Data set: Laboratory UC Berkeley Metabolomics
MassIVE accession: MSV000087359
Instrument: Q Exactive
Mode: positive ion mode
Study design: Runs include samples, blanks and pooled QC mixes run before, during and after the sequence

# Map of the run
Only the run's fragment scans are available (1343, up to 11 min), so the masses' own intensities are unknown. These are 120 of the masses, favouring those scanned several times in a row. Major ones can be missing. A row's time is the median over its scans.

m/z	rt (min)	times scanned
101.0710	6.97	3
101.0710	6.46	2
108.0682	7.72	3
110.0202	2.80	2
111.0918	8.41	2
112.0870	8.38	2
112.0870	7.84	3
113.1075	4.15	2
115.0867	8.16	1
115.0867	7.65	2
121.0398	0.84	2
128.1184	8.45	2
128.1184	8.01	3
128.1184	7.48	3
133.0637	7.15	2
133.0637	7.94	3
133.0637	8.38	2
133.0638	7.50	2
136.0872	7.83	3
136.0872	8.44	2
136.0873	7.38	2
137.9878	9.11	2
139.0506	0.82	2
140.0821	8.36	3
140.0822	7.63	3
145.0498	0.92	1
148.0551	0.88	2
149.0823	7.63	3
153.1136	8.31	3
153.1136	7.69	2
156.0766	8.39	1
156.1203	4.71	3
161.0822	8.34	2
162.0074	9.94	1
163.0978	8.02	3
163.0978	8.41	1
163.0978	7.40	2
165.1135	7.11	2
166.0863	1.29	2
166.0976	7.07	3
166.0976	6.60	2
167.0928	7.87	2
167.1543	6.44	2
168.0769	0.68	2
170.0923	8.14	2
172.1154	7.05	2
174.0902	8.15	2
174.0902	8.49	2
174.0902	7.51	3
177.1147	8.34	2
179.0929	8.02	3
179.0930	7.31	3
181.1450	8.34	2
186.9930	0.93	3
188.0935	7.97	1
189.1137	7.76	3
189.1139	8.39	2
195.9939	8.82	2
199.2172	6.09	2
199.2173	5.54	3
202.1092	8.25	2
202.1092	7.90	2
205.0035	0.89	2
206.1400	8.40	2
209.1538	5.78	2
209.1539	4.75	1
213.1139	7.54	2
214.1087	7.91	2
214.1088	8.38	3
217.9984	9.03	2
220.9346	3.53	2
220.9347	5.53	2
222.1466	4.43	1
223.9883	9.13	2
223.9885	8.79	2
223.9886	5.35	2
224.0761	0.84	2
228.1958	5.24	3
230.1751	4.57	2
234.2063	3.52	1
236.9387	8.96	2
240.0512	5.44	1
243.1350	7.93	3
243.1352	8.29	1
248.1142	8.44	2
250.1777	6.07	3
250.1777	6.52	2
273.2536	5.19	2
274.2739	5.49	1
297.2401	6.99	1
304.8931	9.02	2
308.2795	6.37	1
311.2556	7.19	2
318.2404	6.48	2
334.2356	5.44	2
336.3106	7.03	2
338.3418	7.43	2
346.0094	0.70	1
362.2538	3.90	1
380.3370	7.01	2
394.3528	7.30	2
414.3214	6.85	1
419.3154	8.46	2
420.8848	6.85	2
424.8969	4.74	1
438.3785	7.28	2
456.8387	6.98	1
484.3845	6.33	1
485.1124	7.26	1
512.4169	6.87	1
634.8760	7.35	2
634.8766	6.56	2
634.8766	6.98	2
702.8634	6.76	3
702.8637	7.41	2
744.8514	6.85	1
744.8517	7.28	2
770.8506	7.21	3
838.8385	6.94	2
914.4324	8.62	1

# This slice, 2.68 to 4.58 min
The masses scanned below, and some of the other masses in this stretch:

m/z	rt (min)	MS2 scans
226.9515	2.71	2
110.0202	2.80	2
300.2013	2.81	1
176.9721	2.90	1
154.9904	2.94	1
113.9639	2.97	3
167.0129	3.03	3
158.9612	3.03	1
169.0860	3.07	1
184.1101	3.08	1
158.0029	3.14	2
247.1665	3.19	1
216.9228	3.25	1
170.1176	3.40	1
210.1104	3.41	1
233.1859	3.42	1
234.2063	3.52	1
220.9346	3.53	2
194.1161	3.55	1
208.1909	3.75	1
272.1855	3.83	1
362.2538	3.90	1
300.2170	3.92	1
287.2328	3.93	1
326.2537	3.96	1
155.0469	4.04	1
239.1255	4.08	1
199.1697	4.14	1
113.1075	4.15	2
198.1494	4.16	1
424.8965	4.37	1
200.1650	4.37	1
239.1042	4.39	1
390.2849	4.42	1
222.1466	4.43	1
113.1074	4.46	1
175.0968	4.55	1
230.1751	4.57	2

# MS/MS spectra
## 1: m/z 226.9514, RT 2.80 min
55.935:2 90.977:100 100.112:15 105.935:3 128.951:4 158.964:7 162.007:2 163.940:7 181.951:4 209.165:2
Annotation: Likely salt cluster ion.

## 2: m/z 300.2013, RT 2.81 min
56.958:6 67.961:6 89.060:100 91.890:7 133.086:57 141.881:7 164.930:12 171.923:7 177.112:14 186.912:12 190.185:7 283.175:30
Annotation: Likely Hexaethylene glycol, OCCOCCOCCOCCOCCOCCO (C12H26O7, [M+NH4]+). Class: Organooxygen compounds.
Peaks:
89.060 C4H9O2+ (piece *CCOCCO)
133.086 C6H13O3+ (piece *CCOCCOCCO)
283.175 C12H27O7+ (NH3 lost)
Structure candidates for C12H26O7 [M+NH4]+, most likely first:
Hexaethylene glycol, OCCOCCOCCOCCOCCOCCO: 0.79
something else: 0.21

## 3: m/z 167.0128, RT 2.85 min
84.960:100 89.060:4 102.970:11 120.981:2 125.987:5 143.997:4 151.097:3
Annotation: Likely inorganic or metal-containing ion.

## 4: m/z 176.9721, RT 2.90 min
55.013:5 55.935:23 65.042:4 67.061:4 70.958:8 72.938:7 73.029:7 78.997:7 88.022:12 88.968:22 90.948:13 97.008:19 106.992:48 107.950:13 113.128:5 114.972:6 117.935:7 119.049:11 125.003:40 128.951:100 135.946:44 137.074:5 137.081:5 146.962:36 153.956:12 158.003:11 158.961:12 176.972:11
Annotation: Likely inorganic or metal-containing ion.

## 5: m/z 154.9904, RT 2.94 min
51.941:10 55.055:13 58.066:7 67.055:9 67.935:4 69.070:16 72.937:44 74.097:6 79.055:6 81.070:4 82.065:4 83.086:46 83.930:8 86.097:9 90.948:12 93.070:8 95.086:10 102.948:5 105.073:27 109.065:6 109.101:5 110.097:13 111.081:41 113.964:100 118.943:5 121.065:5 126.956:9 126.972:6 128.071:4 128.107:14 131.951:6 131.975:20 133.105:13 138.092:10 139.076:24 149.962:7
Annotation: Likely iron adduct ion: FeC4H7N2O+. A better scan would help confirm this.

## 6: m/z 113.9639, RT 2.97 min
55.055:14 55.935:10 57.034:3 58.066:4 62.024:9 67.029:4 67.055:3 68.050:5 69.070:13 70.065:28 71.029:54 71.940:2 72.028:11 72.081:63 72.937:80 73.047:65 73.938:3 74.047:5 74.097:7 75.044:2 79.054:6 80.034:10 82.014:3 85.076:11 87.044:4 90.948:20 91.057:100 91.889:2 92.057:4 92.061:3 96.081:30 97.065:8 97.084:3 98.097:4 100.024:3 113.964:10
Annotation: Likely iron adduct ion: FeC2H4NO+. A better scan would help confirm this.

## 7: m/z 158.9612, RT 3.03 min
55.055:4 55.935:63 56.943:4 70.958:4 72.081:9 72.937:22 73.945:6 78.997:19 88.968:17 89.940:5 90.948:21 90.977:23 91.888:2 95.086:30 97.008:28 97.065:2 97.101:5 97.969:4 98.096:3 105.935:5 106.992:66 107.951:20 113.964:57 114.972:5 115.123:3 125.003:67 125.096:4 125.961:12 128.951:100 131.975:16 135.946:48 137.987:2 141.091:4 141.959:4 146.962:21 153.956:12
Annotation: Likely inorganic or metal-containing ion.

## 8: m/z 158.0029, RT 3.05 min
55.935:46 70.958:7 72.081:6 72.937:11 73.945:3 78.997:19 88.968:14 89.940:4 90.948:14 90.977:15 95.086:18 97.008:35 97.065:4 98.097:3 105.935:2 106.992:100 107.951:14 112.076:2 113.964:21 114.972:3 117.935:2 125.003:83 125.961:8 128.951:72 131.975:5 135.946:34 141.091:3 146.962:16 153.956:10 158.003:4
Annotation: No confident match or formula.

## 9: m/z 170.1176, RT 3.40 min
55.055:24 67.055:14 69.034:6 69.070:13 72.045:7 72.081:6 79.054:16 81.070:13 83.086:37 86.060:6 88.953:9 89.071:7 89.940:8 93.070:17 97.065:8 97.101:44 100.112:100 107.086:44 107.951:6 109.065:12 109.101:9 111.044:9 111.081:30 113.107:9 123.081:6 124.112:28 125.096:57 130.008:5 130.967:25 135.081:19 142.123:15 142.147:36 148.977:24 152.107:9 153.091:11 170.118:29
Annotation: Composition C9H16NO2+; not identified further.
Peaks:
55.055 C4H7+
67.055 C5H7+
69.034 C4H5O+
69.070 C5H9+
72.045 C3H6NO+ (C6H10O lost)
72.081 C4H10N+ (C5H6O2 lost)
79.054 C6H7+ (C3H9NO2 lost)
81.070 C6H9+ (C3H7NO2 lost)
83.086 C6H11+ (C3H5NO2 lost)
86.060 C4H8NO+ (C5H8O lost)
93.070 C7H9+ (C2H7NO2 lost)
97.065 C6H9O+ (C3H7NO lost)
97.101 C7H13+ (C2H3NO2 lost)
100.112 C6H14N+ (C3H2O2 lost)
107.086 C8H11+ (CH5NO2 lost)
109.065 C7H9O+ (C2H7NO lost)
109.101 C8H13+ (CH3NO2 lost)
111.044 C6H7O2+ (C3H9N lost)
111.081 C7H11O+ (C2H5NO lost)
123.081 C8H11O+ (CH5NO lost)
124.112 C8H14N+ (CH2O2 lost)
125.096 C8H13O+ (CH3NO lost)
135.081 C9H11O+ (H2O + NH3 lost)
142.123 C8H16NO+ (CO lost)
152.107 C9H14NO+ (H2O lost)
153.091 C9H13O2+ (NH3 lost)
170.118 precursor

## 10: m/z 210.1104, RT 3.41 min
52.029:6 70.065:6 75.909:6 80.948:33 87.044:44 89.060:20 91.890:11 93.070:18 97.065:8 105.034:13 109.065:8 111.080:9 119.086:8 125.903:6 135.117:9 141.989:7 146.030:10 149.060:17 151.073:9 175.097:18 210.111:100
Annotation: Composition C9H17NNaO3+; not identified further. This ion alone may not settle the call.
Peaks:
70.065 C4H8N+
87.044 C4H7O2+
89.060 C4H9O2+
93.070 C7H9+
97.065 C6H9O+
105.034 C7H5O+
109.065 C7H9O+
111.080 C7H11O+ (C2H6NNaO2 lost)
119.086 C9H11+
151.073 C7H12NaO2+ (C2H5NO lost)
210.111 precursor

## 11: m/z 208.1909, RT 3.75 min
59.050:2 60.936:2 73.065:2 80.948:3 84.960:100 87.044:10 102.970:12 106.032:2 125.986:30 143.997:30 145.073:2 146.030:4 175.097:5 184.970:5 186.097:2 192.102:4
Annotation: Ion formula probably C10H26NO3+. The call may need more than this one scan. Some main peaks are unassigned, so the spectrum may be mixed.

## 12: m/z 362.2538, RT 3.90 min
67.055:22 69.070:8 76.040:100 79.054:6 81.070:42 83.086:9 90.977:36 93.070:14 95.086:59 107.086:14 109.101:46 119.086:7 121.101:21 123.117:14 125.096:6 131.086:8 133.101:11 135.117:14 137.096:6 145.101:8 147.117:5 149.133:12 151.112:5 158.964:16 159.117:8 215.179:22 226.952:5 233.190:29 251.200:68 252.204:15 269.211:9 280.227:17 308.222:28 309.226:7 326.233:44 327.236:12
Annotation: Ion C18H36NO6+, likely [M+H]+ of C18H35NO6; structure open. Class: Carboxylic acids and derivatives.
Peaks:
67.055 C5H7+
69.070 C5H9+
76.040 C2H6NO2+
79.054 C6H7+
81.070 C6H9+
83.086 C6H11+
93.070 C7H9+
95.086 C7H11+
107.086 C8H11+
109.101 C8H13+
119.086 C9H11+
121.101 C9H13+
123.117 C9H15+
125.096 C8H13O+
131.086 C10H11+
133.101 C10H13+
135.117 C10H15+
137.096 C9H13O+
145.101 C11H13+
147.117 C11H15+
149.133 C11H17+
151.112 C10H15O+
159.117 C12H15+
215.179 C16H23+
233.190 C16H25O+
251.200 C16H27O2+
269.211 C16H29O3+ (C2H7NO3 lost)
280.227 C17H30NO2+
308.222 C18H30NO3+ (3 H2O lost)
326.233 C18H32NO4+ (2 H2O lost)
Structure candidates for C18H35NO6 [M+H]+, most likely first:
O=C(O)CNC(=O)CCCCCCCC(O)C(O)CCCCCCO (in silico): 0.16
something else: 0.84

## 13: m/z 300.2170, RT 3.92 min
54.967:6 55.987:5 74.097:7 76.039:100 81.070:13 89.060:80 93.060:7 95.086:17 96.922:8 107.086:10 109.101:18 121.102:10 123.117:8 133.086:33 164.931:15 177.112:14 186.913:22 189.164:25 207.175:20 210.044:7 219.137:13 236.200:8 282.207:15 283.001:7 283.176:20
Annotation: A weak lead: FA 14:1;O amide of glycine, C16H29NO4, [M+H]+.
Peaks:
74.097 C4H12N+
76.039 C2H6NO2+
81.070 C6H9+
95.086 C7H11+
107.086 C8H11+
109.101 C8H13+
121.102 C9H13+
123.117 C9H15+
189.164 C14H21+
207.175 C14H23O+ (C2H7NO3 lost)
219.137 C14H19O2+
236.200 C15H26NO+ (CH2O2 + H2O lost)
282.207 C16H28NO3+ (H2O lost)

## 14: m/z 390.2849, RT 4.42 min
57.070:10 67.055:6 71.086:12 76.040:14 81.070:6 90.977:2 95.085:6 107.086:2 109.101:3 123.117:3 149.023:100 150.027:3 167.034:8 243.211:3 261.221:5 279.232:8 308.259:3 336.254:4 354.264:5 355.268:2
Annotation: Small ions: 95.085 C7H11+, 81.070 C6H9+, 76.040 C2H6NO2+, 71.086 C5H11+, 67.055 C5H7+, 57.070 C4H9+.

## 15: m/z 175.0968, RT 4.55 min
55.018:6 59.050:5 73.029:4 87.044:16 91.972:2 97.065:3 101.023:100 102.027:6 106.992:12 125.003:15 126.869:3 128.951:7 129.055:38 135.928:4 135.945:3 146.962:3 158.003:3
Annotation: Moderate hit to Diethyl succinate, CCOC(=O)CCC(=O)OCC; C8H14O4 as [M+H]+. The formula is firmer than the structure. Compound class: Lipids and lipid-like molecules > Fatty Acyls.
Peaks:
55.018 C3H3O+
59.050 C3H7O+
73.029 C3H5O2+
101.023 C4H5O3+ (C4H10O lost)
129.055 C6H9O3+ (C2H6O lost)

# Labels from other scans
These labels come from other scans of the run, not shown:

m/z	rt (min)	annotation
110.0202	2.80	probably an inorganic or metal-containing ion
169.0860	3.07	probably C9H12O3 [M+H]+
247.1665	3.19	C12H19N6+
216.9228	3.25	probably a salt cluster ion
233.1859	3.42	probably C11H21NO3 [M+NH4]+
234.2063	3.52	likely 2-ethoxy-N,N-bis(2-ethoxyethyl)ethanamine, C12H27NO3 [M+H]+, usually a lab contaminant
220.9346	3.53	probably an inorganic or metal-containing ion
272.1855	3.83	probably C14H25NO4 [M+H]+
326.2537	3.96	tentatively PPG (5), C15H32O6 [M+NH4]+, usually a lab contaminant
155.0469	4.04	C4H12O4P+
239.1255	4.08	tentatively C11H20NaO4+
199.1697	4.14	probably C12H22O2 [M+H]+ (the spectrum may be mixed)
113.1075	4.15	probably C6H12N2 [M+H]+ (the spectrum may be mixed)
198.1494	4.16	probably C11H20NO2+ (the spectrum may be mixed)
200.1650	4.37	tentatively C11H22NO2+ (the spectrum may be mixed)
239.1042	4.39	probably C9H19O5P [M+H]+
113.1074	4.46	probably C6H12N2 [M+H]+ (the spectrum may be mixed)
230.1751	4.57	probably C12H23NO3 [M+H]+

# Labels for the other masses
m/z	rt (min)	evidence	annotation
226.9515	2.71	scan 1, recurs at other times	probably a salt cluster ion (perhaps background, or a peak's tail)
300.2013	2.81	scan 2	likely Hexaethylene glycol, C12H26O7 [M+NH4]+, usually a lab contaminant
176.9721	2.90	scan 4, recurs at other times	probably an inorganic or metal-containing ion (perhaps background, or a peak's tail)
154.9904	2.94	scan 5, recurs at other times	probably an iron adduct ion (perhaps background, or a peak's tail)
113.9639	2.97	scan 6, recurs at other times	probably an iron adduct ion (perhaps background, or a peak's tail)
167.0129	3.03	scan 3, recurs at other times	probably an inorganic or metal-containing ion (perhaps background, or a peak's tail)
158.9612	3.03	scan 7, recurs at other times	probably an inorganic or metal-containing ion (perhaps background, or a peak's tail)
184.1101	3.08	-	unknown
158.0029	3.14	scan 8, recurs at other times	unknown (perhaps background, or a peak's tail)
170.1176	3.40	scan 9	C9H16NO2+
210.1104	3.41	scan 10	probably C9H17NNaO3+
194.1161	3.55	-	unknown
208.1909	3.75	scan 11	tentatively C10H26NO3+ (the spectrum may be mixed)
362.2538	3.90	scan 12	probably C18H35NO6 [M+H]+
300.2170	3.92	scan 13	tentatively FA 14:1;O amide of glycine, C16H29NO4 [M+H]+
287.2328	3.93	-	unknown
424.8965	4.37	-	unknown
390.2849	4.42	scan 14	unknown
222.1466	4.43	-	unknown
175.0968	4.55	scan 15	tentatively Diethyl succinate or an isomer, C8H14O4 [M+H]+